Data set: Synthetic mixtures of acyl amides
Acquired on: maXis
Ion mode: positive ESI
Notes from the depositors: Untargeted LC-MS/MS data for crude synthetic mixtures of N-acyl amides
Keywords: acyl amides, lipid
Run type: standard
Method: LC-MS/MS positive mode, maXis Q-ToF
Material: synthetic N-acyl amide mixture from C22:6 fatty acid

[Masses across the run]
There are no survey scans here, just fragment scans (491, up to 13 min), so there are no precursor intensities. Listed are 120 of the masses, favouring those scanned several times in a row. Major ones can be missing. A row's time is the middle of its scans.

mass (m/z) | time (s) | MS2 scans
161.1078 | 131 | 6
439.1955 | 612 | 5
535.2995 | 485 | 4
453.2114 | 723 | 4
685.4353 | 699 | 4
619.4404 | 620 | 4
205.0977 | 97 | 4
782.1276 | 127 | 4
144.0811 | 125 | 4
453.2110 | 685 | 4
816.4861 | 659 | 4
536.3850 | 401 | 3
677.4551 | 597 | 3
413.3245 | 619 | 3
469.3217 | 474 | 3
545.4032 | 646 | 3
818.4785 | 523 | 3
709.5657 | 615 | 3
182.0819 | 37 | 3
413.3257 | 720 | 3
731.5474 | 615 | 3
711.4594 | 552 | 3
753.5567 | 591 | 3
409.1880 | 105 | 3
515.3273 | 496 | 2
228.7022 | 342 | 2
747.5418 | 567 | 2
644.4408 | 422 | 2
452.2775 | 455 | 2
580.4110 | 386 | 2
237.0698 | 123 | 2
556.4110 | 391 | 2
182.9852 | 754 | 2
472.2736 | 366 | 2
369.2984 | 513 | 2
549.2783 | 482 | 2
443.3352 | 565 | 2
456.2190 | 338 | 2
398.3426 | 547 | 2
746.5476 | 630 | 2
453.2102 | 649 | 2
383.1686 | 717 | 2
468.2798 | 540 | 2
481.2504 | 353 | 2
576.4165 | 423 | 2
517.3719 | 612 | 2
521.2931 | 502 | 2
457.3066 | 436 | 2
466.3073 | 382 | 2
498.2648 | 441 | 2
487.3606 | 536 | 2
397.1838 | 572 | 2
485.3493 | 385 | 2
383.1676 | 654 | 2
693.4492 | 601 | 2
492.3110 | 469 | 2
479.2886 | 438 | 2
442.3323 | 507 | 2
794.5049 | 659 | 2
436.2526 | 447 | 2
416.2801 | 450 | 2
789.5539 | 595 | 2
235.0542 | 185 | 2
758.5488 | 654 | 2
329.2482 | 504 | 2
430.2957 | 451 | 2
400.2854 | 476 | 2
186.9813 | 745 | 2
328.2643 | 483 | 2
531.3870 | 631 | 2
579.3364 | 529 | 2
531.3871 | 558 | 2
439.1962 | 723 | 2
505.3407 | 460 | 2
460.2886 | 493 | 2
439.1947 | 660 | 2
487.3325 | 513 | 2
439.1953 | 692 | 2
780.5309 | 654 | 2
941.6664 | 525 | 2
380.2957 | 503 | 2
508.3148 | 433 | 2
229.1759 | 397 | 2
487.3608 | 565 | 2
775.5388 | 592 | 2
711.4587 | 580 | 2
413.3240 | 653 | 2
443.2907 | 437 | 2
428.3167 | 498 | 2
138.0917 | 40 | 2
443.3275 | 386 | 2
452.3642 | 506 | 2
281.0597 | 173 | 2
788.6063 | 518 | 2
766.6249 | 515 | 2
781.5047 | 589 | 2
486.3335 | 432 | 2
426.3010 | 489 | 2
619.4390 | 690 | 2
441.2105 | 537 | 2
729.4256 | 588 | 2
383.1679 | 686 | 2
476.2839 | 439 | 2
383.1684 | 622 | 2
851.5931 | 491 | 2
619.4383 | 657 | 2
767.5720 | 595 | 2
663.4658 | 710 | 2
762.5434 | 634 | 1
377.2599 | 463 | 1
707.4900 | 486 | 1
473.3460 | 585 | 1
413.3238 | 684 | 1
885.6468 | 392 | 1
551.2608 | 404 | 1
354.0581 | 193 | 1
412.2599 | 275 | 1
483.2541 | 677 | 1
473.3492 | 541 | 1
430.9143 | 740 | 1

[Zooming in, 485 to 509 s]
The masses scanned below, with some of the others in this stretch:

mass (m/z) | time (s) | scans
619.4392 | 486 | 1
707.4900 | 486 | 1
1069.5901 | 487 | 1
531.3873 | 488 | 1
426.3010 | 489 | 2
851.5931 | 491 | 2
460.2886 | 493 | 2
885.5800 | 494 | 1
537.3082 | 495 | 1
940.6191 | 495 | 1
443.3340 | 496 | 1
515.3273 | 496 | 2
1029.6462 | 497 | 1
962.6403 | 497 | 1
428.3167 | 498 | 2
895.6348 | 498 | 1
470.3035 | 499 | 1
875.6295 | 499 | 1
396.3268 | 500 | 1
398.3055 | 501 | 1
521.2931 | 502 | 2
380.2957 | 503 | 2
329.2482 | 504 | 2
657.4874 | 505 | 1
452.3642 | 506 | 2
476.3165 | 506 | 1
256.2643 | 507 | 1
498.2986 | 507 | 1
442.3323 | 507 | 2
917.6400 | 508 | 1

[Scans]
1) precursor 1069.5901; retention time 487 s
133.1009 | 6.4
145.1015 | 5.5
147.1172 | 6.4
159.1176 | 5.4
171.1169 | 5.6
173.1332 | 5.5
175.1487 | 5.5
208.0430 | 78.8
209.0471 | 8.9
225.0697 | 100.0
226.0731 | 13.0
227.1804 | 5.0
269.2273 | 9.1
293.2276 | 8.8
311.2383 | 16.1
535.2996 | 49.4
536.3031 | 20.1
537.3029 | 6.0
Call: Fragments with one fitting formula: 173.1332 C13H17+, 171.1169 C13H15+, 159.1176 C12H15+, 147.1172 C11H15+, 145.1015 C11H13+, 133.1009 C10H13+. No formula scored well. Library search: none.

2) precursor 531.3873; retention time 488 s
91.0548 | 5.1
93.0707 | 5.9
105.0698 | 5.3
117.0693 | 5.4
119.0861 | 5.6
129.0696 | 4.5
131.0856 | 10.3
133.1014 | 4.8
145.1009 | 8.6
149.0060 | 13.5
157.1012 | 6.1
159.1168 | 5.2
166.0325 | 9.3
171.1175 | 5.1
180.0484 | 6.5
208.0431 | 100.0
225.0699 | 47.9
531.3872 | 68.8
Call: Tentative composition C27H56NaO8+. This ion alone may not settle the call.

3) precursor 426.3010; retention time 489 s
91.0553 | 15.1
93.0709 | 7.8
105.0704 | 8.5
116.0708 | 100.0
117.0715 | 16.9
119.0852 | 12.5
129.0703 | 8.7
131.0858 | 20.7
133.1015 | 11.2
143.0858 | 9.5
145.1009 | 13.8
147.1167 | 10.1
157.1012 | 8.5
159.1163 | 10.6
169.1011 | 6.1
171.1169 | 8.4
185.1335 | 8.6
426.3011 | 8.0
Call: Likely formula C27H39NO3 ([M+H]+, ion C27H40NO3+). (p = 0.75).
Peak formulas, by exact mass:
  m/z 91.0553 C7H7+
  m/z 93.0709 C7H9+
  m/z 105.0704 C8H9+
  m/z 116.0708 C5H10NO2+
  m/z 119.0852 C9H11+
  m/z 129.0703 C10H9+
  m/z 131.0858 C10H11+
  m/z 133.1015 C10H13+
  m/z 143.0858 C11H11+
  m/z 145.1009 C11H13+
  m/z 147.1167 C11H15+
  m/z 157.1012 C12H13+
  m/z 159.1163 C12H15+
  m/z 169.1011 C13H13+
  m/z 171.1169 C13H15+
  m/z 185.1335 C14H17+
  m/z 426.3011 C27H40NO3+ (precursor)

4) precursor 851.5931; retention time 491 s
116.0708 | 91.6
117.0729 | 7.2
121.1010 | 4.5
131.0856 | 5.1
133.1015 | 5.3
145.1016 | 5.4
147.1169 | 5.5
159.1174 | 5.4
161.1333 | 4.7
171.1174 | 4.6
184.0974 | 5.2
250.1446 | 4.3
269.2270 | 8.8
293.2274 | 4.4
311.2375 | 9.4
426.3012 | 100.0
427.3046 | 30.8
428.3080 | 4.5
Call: Comes out with scan 3, and together they fit one molecule, C27H39NO3, as [M+H]+ there and [2M+H]+ here. So this ion is probably C54H79N2O6+.
Peak formulas, by exact mass:
  m/z 116.0708 C5H10NO2+
  m/z 121.1010 C9H13+
  m/z 131.0856 C10H11+
  m/z 133.1015 C10H13+
  m/z 145.1016 C11H13+
  m/z 147.1169 C11H15+
  m/z 159.1174 C12H15+
  m/z 161.1333 C12H17+
  m/z 171.1174 C13H15+
  m/z 184.0974 C9H14NO3+
  m/z 250.1446 C14H20NO3+
  m/z 269.2270 C20H29+
  m/z 293.2274 C22H29+
  m/z 311.2375 C22H31O+
  m/z 426.3012 C27H40NO3+

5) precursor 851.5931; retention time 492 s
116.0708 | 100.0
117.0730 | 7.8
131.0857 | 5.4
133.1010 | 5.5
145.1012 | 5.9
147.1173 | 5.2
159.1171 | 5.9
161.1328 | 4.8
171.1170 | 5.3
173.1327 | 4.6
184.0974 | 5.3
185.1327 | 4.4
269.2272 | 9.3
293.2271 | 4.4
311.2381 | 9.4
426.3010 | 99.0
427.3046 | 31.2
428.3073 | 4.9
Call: Appears at about the same time as scan 3, and together they fit one molecule, C27H39NO3, as [M+H]+ there and [2M+H]+ here. So this ion is probably C54H79N2O6+.
Peak formulas, by exact mass:
  m/z 116.0708 C5H10NO2+
  m/z 131.0857 C10H11+
  m/z 133.1010 C10H13+
  m/z 145.1012 C11H13+
  m/z 147.1173 C11H15+
  m/z 159.1171 C12H15+
  m/z 161.1328 C12H17+
  m/z 171.1170 C13H15+
  m/z 173.1327 C13H17+
  m/z 184.0974 C9H14NO3+
  m/z 185.1327 C14H17+
  m/z 269.2272 C20H29+
  m/z 293.2271 C22H29+
  m/z 311.2381 C22H31O+
  m/z 426.3010 C27H40NO3+

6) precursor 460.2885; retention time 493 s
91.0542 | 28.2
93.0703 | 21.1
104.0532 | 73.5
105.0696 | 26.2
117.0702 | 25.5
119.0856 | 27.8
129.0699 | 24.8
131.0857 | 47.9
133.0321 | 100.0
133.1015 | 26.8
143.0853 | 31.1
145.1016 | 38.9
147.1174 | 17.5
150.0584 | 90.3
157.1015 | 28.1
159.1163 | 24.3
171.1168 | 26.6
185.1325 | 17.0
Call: [M+H]+ of FA 22:6 amide of methionine, C27H41NO3S; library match, given at the level the spectrum supports. Class: N-acyl amide.
Peak formulas, by exact mass:
  m/z 91.0542 C7H7+
  m/z 93.0703 C7H9+
  m/z 104.0532 C4H10NS+
  m/z 105.0696 C8H9+
  m/z 117.0702 C9H9+
  m/z 119.0856 C9H11+
  m/z 129.0699 C10H9+
  m/z 131.0857 C10H11+
  m/z 133.0321 C5H9O2S+
  m/z 133.1015 C10H13+
  m/z 143.0853 C11H11+
  m/z 145.1016 C11H13+
  m/z 147.1174 C11H15+
  m/z 150.0584 C5H12NO2S+
  m/z 157.1015 C12H13+
  m/z 159.1163 C12H15+
  m/z 171.1168 C13H15+
  m/z 185.1325 C14H17+

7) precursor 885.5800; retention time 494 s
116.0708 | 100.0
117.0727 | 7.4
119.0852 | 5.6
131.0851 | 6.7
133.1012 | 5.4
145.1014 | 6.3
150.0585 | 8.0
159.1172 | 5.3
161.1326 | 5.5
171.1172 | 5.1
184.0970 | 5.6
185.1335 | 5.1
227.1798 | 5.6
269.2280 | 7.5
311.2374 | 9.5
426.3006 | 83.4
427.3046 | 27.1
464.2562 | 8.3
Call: Fragments with one fitting formula: 171.1172 C13H15+, 161.1326 C12H17+, 159.1172 C12H15+, 145.1014 C11H13+, 133.1012 C10H13+, 131.0851 C10H11+, 119.0852 C9H11+, 116.0708 C5H10NO2+. No formula scored well. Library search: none.

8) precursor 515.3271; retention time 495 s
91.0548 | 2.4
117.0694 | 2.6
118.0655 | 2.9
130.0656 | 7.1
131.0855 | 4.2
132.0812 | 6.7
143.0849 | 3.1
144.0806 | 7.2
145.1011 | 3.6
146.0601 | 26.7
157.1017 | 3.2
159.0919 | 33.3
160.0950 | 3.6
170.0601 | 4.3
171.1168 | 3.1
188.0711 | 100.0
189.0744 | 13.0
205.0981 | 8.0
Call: The ion is C33H43N2O3+. (p = 1.00). Class: Carboxylic acids and derivatives.
Peak formulas, by exact mass:
  m/z 130.0656 C9H8N+
  m/z 131.0855 C10H11+
  m/z 132.0812 C9H10N+
  m/z 144.0806 C10H10N+
  m/z 146.0601 C9H8NO+
  m/z 159.0919 C10H11N2+
  m/z 170.0601 C11H8NO+
  m/z 188.0711 C11H10NO2+
  m/z 205.0981 C11H13N2O2+

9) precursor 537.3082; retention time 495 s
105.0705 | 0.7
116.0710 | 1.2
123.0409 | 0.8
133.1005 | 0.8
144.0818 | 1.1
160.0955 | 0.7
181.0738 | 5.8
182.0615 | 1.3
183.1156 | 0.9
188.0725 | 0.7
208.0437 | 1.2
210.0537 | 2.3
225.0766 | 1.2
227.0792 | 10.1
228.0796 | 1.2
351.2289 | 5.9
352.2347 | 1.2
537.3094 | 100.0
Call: Likely formula C33H42N2O3 ([M+Na]+, ion C33H42N2NaO3+). (p = 0.91). Class: Carboxylic acids and derivatives. This ion alone may not settle the call.
Peak formulas, by exact mass:
  m/z 105.0705 C8H9+
  m/z 116.0710 C5H10NO2+
  m/z 133.1005 C10H13+
  m/z 144.0818 C10H10N+
  m/z 181.0738 C10H10N2Na+
  m/z 210.0537 C11H9NNaO2+
  m/z 225.0766 C12H12NNaO2+•
  m/z 227.0792 C11H12N2NaO2+
  m/z 351.2289 C22H32NaO2+ loss of C11H10N2O
  m/z 537.3094 C33H42N2NaO3+ (precursor)

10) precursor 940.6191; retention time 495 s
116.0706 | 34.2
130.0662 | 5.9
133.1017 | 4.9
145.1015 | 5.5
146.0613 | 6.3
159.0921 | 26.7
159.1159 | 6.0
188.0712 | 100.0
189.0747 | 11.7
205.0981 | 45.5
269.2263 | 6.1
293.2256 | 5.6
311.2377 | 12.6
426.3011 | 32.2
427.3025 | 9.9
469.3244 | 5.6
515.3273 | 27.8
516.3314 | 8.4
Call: Fragments with one fitting formula: 159.0921 C10H11N2+, 145.1015 C11H13+, 116.0706 C5H10NO2+. No formula scored well. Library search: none.

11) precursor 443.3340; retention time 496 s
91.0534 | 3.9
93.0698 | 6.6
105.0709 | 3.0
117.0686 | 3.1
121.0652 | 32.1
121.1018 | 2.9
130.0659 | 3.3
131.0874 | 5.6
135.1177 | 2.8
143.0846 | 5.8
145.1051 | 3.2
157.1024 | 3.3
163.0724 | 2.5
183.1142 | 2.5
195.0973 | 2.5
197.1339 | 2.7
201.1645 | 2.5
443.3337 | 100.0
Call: Fragments with one fitting formula: 135.1177 C10H15+, 130.0659 C9H8N+, 121.1018 C9H13+, 121.0652 C8H9O+, 93.0698 C7H9+. No formula scored well. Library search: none.

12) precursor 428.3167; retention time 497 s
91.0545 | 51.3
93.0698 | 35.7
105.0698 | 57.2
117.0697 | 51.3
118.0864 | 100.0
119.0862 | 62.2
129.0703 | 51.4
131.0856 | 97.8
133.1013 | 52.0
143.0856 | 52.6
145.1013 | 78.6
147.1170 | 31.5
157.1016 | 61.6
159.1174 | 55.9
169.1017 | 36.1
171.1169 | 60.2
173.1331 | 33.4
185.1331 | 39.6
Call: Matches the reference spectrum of FA 22:6 amide of valine: C27H41NO3, ion [M+H]+. (N-acyl amide).
Peak formulas, by exact mass:
  m/z 91.0545 C7H7+
  m/z 93.0698 C7H9+
  m/z 105.0698 C8H9+
  m/z 117.0697 C9H9+
  m/z 118.0864 C5H12NO2+
  m/z 119.0862 C9H11+
  m/z 129.0703 C10H9+
  m/z 131.0856 C10H11+
  m/z 133.1013 C10H13+
  m/z 143.0856 C11H11+
  m/z 145.1013 C11H13+
  m/z 147.1170 C11H15+
  m/z 157.1016 C12H13+
  m/z 159.1174 C12H15+
  m/z 169.1017 C13H13+
  m/z 171.1169 C13H15+
  m/z 173.1331 C13H17+
  m/z 185.1331 C14H17+

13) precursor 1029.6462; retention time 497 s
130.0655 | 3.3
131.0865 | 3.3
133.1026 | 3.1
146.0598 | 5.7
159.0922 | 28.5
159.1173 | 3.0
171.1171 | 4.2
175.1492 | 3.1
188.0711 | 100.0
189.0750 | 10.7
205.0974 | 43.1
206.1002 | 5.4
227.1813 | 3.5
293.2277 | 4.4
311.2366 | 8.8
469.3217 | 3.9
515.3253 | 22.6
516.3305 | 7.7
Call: Appears at about the same time as scan 9, and the two masses fit one molecule, C33H42N2O3, as [M+Na]+ there and [2M+H]+ here. So this ion is probably C66H85N4O6+.
Peak formulas, by exact mass:
  m/z 146.0598 C9H8NO+
  m/z 159.0922 C10H11N2+
  m/z 171.1171 C13H15+
  m/z 188.0711 C11H10NO2+
  m/z 205.0974 C11H13N2O2+
  m/z 293.2277 C22H29+
  m/z 311.2366 C22H31O+

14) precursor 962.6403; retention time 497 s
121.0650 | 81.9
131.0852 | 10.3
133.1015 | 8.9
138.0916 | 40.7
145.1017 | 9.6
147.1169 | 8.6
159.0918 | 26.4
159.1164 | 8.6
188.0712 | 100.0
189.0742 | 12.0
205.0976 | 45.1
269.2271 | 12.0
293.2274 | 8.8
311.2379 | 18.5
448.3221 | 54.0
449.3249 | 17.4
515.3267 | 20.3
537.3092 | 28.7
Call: Fragments with one fitting formula: 159.1164 C12H15+, 159.0918 C10H11N2+, 147.1169 C11H15+, 145.1017 C11H13+, 138.0916 C8H12NO+, 133.1015 C10H13+, 131.0852 C10H11+, 121.0650 C8H9O+. No formula scored well. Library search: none.

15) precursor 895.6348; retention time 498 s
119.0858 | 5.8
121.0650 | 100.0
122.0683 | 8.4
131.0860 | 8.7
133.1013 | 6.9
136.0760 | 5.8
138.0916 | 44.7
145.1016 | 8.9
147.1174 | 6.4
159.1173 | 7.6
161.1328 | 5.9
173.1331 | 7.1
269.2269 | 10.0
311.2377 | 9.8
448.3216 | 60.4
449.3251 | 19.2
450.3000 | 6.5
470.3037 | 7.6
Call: The ion at 448.3216 would be the monomer if this is a proton-bound dimer. Fragments with one fitting formula: 173.1331 C13H17+, 161.1328 C12H17+, 159.1173 C12H15+, 147.1174 C11H15+, 145.1016 C11H13+, 138.0916 C8H12NO+, 136.0760 C8H10NO+, 133.1013 C10H13+, 131.0860 C10H11+, 121.0650 C8H9O+, 119.0858 C9H11+. No formula scored well. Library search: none.

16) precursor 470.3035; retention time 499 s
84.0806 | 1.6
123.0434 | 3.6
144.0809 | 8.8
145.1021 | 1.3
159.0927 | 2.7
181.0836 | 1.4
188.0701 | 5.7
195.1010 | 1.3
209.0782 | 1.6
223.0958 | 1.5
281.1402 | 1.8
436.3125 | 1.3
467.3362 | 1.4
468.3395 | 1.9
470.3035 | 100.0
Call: Fragments with one fitting formula: 144.0809 C10H10N+, 84.0806 C5H10N+. No formula scored well. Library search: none.

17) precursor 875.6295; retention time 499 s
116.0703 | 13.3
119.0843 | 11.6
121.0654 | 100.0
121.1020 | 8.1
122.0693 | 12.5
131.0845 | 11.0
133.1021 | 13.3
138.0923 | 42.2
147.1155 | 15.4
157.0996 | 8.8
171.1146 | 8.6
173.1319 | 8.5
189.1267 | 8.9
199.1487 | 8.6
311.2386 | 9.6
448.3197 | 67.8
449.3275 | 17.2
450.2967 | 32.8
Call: Fragments with one fitting formula: 133.1021 C10H13+, 121.1020 C9H13+, 121.0654 C8H9O+, 116.0703 C5H10NO2+. No formula scored well. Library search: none.

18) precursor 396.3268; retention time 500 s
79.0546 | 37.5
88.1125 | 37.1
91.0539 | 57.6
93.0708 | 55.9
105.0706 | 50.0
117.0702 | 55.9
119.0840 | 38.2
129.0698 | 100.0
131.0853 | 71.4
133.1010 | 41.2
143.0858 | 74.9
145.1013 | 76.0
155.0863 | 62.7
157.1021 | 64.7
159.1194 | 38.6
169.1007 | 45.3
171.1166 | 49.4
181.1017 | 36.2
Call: Tentative composition C27H42NO+. (p = 0.56).
Peak formulas, by exact mass:
  m/z 79.0546 C6H7+
  m/z 88.1125 C5H14N+
  m/z 91.0539 C7H7+
  m/z 93.0708 C7H9+
  m/z 105.0706 C8H9+
  m/z 117.0702 C9H9+
  m/z 129.0698 C10H9+
  m/z 131.0853 C10H11+
  m/z 133.1010 C10H13+
  m/z 143.0858 C11H11+
  m/z 145.1013 C11H13+
  m/z 155.0863 C12H11+
  m/z 157.1021 C12H13+
  m/z 169.1007 C13H13+
  m/z 171.1166 C13H15+
  m/z 181.1017 C14H13+

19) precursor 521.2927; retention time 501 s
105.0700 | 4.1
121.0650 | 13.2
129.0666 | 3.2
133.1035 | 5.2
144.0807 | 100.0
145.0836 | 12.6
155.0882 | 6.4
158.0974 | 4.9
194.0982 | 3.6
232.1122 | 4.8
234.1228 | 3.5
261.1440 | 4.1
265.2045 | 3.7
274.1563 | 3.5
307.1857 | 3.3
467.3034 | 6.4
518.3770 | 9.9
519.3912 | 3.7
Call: Fragments with one fitting formula: 144.0807 C10H10N+, 121.0650 C8H9O+. No formula scored well. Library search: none.

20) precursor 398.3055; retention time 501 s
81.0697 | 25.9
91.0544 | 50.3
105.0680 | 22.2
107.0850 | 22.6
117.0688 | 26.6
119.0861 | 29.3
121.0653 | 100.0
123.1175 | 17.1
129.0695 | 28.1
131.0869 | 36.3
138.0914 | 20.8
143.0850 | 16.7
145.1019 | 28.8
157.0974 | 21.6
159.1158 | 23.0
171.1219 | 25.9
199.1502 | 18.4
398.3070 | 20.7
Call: The ion is C26H40NO2+. (p = 0.92).
Peak formulas, by exact mass:
  m/z 81.0697 C6H9+
  m/z 91.0544 C7H7+
  m/z 107.0850 C8H11+
  m/z 119.0861 C9H11+
  m/z 121.0653 C8H9O+
  m/z 123.1175 C9H15+
  m/z 129.0695 C10H9+
  m/z 138.0914 C8H12NO+
  m/z 143.0850 C11H11+
  m/z 145.1019 C11H13+
  m/z 398.3070 C26H40NO2+ (precursor)

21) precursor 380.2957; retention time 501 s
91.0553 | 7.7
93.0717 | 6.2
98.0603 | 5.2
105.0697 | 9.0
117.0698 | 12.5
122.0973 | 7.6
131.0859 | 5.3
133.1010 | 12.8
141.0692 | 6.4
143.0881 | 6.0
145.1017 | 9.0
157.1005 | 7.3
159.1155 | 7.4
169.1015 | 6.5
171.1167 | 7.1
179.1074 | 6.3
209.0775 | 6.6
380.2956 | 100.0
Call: Tentative composition C26H38NO+. (p = 0.54).
Peak formulas, by exact mass:
  m/z 91.0553 C7H7+
  m/z 98.0603 C5H8NO+
  m/z 105.0697 C8H9+
  m/z 117.0698 C9H9+
  m/z 122.0973 C8H12N+
  m/z 131.0859 C10H11+
  m/z 133.1010 C10H13+
  m/z 141.0692 C11H9+
  m/z 145.1017 C11H13+
  m/z 157.1005 C12H13+
  m/z 169.1015 C13H13+
  m/z 171.1167 C13H15+
  m/z 380.2956 C26H38NO+ (precursor)

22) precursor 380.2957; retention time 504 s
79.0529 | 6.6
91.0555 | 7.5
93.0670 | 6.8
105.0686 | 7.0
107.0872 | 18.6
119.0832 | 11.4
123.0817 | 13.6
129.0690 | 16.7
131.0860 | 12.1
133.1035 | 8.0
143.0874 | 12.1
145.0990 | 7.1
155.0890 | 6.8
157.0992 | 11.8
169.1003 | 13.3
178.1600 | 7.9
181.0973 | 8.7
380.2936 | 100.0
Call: Tentative composition C26H38NO+. This ion alone may not settle the call.

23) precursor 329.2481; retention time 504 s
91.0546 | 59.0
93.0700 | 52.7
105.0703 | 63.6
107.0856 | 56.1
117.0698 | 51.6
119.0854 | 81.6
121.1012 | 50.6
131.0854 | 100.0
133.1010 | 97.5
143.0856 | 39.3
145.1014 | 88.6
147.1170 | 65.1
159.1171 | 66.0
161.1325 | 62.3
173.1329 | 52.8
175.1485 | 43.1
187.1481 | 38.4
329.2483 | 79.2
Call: The ion is C22H33O2+. (p = 1.00). Class: Fatty Acyls.
Peak formulas, by exact mass:
  m/z 91.0546 C7H7+
  m/z 93.0700 C7H9+
  m/z 105.0703 C8H9+
  m/z 107.0856 C8H11+
  m/z 117.0698 C9H9+
  m/z 119.0854 C9H11+
  m/z 121.1012 C9H13+
  m/z 131.0854 C10H11+ loss of C12H22O2
  m/z 133.1010 C10H13+ loss of C12H20O2
  m/z 143.0856 C11H11+ loss of C11H22O2
  m/z 145.1014 C11H13+ loss of C11H20O2
  m/z 147.1170 C11H15+ loss of C11H18O2
  m/z 159.1171 C12H15+ loss of C10H18O2
  m/z 161.1325 C12H17+ loss of C10H16O2
  m/z 173.1329 C13H17+ loss of C9H16O2
  m/z 175.1485 C13H19+ loss of C9H14O2
  m/z 187.1481 C14H19+ loss of C8H14O2
  m/z 329.2483 C22H33O2+ (precursor)

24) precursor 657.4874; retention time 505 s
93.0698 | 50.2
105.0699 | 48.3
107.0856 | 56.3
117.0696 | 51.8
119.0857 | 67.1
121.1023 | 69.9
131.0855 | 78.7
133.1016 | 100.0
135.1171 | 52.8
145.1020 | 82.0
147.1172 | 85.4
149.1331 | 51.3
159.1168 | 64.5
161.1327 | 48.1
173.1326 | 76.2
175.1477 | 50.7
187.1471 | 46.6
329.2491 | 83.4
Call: The ion is C44H65O4+. (p = 0.95). Class: Fatty Acyls.
Peak formulas, by exact mass:
  m/z 93.0698 C7H9+
  m/z 105.0699 C8H9+
  m/z 107.0856 C8H11+
  m/z 117.0696 C9H9+
  m/z 119.0857 C9H11+
  m/z 121.1023 C9H13+
  m/z 131.0855 C10H11+
  m/z 133.1016 C10H13+
  m/z 135.1171 C10H15+
  m/z 145.1020 C11H13+
  m/z 147.1172 C11H15+
  m/z 149.1331 C11H17+
  m/z 159.1168 C12H15+
  m/z 161.1327 C12H17+
  m/z 173.1326 C13H17+
  m/z 175.1477 C13H19+
  m/z 329.2491 C22H33O2+

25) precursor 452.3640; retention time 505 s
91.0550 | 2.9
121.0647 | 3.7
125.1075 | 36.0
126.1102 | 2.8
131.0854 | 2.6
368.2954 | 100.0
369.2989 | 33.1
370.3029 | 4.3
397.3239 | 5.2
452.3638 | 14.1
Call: Likely formula C29H45N3O ([M+H]+, ion C29H46N3O+). (p = 0.89).
Peak formulas, by exact mass:
  m/z 125.1075 C7H13N2+
  m/z 368.2954 C25H38NO+ loss of C4H8N2
  m/z 452.3638 C29H46N3O+ (precursor)

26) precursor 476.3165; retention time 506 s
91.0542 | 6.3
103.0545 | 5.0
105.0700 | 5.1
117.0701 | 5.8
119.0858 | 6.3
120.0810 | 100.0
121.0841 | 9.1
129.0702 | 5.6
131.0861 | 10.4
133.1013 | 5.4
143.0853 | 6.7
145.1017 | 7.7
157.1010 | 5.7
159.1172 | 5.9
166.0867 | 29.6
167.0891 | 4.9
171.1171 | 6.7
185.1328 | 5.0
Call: C31H41NO3, seen as [M+H]+: FA 22:6 amide of phenylalanine. The chain is known only by its carbons and double bonds. Class: N-acyl amide.
Peak formulas, by exact mass:
  m/z 91.0542 C7H7+
  m/z 103.0545 C8H7+
  m/z 105.0700 C8H9+
  m/z 117.0701 C9H9+
  m/z 119.0858 C9H11+
  m/z 120.0810 C8H10N+
  m/z 129.0702 C10H9+
  m/z 131.0861 C10H11+
  m/z 133.1013 C10H13+
  m/z 143.0853 C11H11+
  m/z 145.1017 C11H13+
  m/z 157.1010 C12H13+
  m/z 159.1172 C12H15+
  m/z 166.0867 C9H12NO2+
  m/z 171.1171 C13H15+
  m/z 185.1328 C14H17+

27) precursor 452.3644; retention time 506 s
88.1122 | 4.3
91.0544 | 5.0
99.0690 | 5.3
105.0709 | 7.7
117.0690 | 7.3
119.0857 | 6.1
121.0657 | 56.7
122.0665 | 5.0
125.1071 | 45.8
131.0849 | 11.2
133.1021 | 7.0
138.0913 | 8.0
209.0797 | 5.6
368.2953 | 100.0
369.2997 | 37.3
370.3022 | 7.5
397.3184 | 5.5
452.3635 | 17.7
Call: Likely formula C29H45N3O ([M+H]+, ion C29H46N3O+). (p = 0.88).
Peak formulas, by exact mass:
  m/z 88.1122 C5H14N+
  m/z 91.0544 C7H7+
  m/z 105.0709 C8H9+
  m/z 119.0857 C9H11+
  m/z 121.0657 C8H9O+
  m/z 125.1071 C7H13N2+
  m/z 131.0849 C10H11+
  m/z 133.1021 C10H13+
  m/z 138.0913 C8H12NO+
  m/z 368.2953 C25H38NO+ loss of C4H8N2
  m/z 452.3635 C29H46N3O+ (precursor)

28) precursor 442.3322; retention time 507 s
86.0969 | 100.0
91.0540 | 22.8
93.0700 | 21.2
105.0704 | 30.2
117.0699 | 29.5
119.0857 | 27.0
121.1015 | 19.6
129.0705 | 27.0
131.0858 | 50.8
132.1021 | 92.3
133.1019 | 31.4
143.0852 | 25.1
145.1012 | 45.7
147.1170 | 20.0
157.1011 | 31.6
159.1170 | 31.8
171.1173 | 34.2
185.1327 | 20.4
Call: Likely formula C28H43NO3 ([M+H]+, ion C28H44NO3+). (p = 0.92). Class: Carboxylic acids and derivatives.
Peak formulas, by exact mass:
  m/z 86.0969 C5H12N+
  m/z 91.0540 C7H7+
  m/z 93.0700 C7H9+
  m/z 105.0704 C8H9+
  m/z 117.0699 C9H9+
  m/z 119.0857 C9H11+
  m/z 121.1015 C9H13+
  m/z 129.0705 C10H9+
  m/z 131.0858 C10H11+
  m/z 132.1021 C6H14NO2+
  m/z 133.1019 C10H13+
  m/z 143.0852 C11H11+
  m/z 145.1012 C11H13+
  m/z 147.1170 C11H15+
  m/z 157.1011 C12H13+
  m/z 159.1170 C12H15+
  m/z 171.1173 C13H15+
  m/z 185.1327 C14H17+

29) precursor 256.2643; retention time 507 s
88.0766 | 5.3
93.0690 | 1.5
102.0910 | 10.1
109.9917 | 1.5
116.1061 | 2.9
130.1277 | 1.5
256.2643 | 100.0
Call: Likely Palmitamide, CCCCCCCCCCCCCCCC(N)=O or a close isomer (C16H33NO, [M+H]+). (p = 0.75). Class: Fatty Acyls.
Peak formulas, by exact mass:
  m/z 88.0766 C4H10NO+ loss of C12H24
  m/z 102.0910 C5H12NO+ loss of C11H22
  m/z 256.2643 C16H34NO+ (precursor)

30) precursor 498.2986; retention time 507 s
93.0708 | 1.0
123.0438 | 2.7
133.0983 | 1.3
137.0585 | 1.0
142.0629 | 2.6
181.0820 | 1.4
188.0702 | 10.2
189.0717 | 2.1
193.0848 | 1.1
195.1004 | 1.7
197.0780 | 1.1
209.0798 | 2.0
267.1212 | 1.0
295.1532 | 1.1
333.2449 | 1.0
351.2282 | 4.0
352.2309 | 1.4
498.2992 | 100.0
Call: Appears at about the same time as scan 26, and together they fit one molecule, C31H41NO3, as [M+H]+ there and [M+Na]+ here. A weak lead: FA 22:6 amide of phenylalanine, C31H41NO3, [M+Na]+. This ion alone may not settle the call. (p = 0.69).
Peak formulas, by exact mass:
  m/z 93.0708 C7H9+
  m/z 142.0629 C8H9NNa+
  m/z 188.0702 C11H10NO2+
  m/z 195.1004 C9H16NaO3+
  m/z 498.2992 C31H41NNaO3+ (precursor)

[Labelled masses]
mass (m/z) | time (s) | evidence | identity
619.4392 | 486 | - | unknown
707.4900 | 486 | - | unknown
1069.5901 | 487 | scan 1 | unknown
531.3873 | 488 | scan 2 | tentatively C27H56NaO8+
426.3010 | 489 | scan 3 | probably C27H39NO3 [M+H]+
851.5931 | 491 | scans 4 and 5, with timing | probably [2M+H]+ of the molecule that gives 426.3010 (C27H39NO3)
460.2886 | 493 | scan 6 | putatively FA 22:6 amide of methionine, C27H41NO3S [M+H]+
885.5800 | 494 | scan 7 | unknown
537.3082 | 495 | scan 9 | probably C33H42N2O3 [M+Na]+
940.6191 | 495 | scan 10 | unknown
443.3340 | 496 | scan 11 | unknown
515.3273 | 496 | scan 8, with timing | probably [M+H]+ of the molecule that gives 537.3082 (C33H42N2O3)
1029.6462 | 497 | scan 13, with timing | probably [2M+H]+ of the molecule that gives 537.3082 (C33H42N2O3)
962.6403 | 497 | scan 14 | unknown
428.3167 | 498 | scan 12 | putatively FA 22:6 amide of valine, C27H41NO3 [M+H]+
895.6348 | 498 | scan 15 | unknown
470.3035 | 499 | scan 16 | unknown
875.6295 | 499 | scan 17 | unknown
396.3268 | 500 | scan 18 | tentatively C27H42NO+
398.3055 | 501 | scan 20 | C26H40NO2+
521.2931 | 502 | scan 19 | unknown
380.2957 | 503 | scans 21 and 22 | tentatively C26H38NO+
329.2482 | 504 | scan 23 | C22H33O2+
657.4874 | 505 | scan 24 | C44H65O4+
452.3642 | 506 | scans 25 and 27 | probably C29H45N3O [M+H]+
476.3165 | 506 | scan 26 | putatively FA 22:6 amide of phenylalanine, C31H41NO3 [M+H]+
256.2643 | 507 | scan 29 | likely Palmitamide or an isomer, C16H33NO [M+H]+, usually a lab contaminant
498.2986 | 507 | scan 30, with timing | probably [M+Na]+ of the molecule that gives 476.3165 (putatively FA 22:6 amide of phenylalanine)
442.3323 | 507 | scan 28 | probably C28H43NO3 [M+H]+
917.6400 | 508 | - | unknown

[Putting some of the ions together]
- At 489 s, 2 masses probably come from one molecule, C27H39NO3: 426.3010 [M+H]+ and 851.5931 [2M+H]+.
- At 495 s, 3 masses probably come from one molecule, C33H42N2O3: 537.3082 [M+Na]+, 515.3273 [M+H]+ and 1029.6462 [2M+H]+.
- At 506 s, 2 masses probably come from one molecule, putatively FA 22:6 amide of phenylalanine (C31H41NO3): 476.3165 [M+H]+ and 498.2986 [M+Na]+.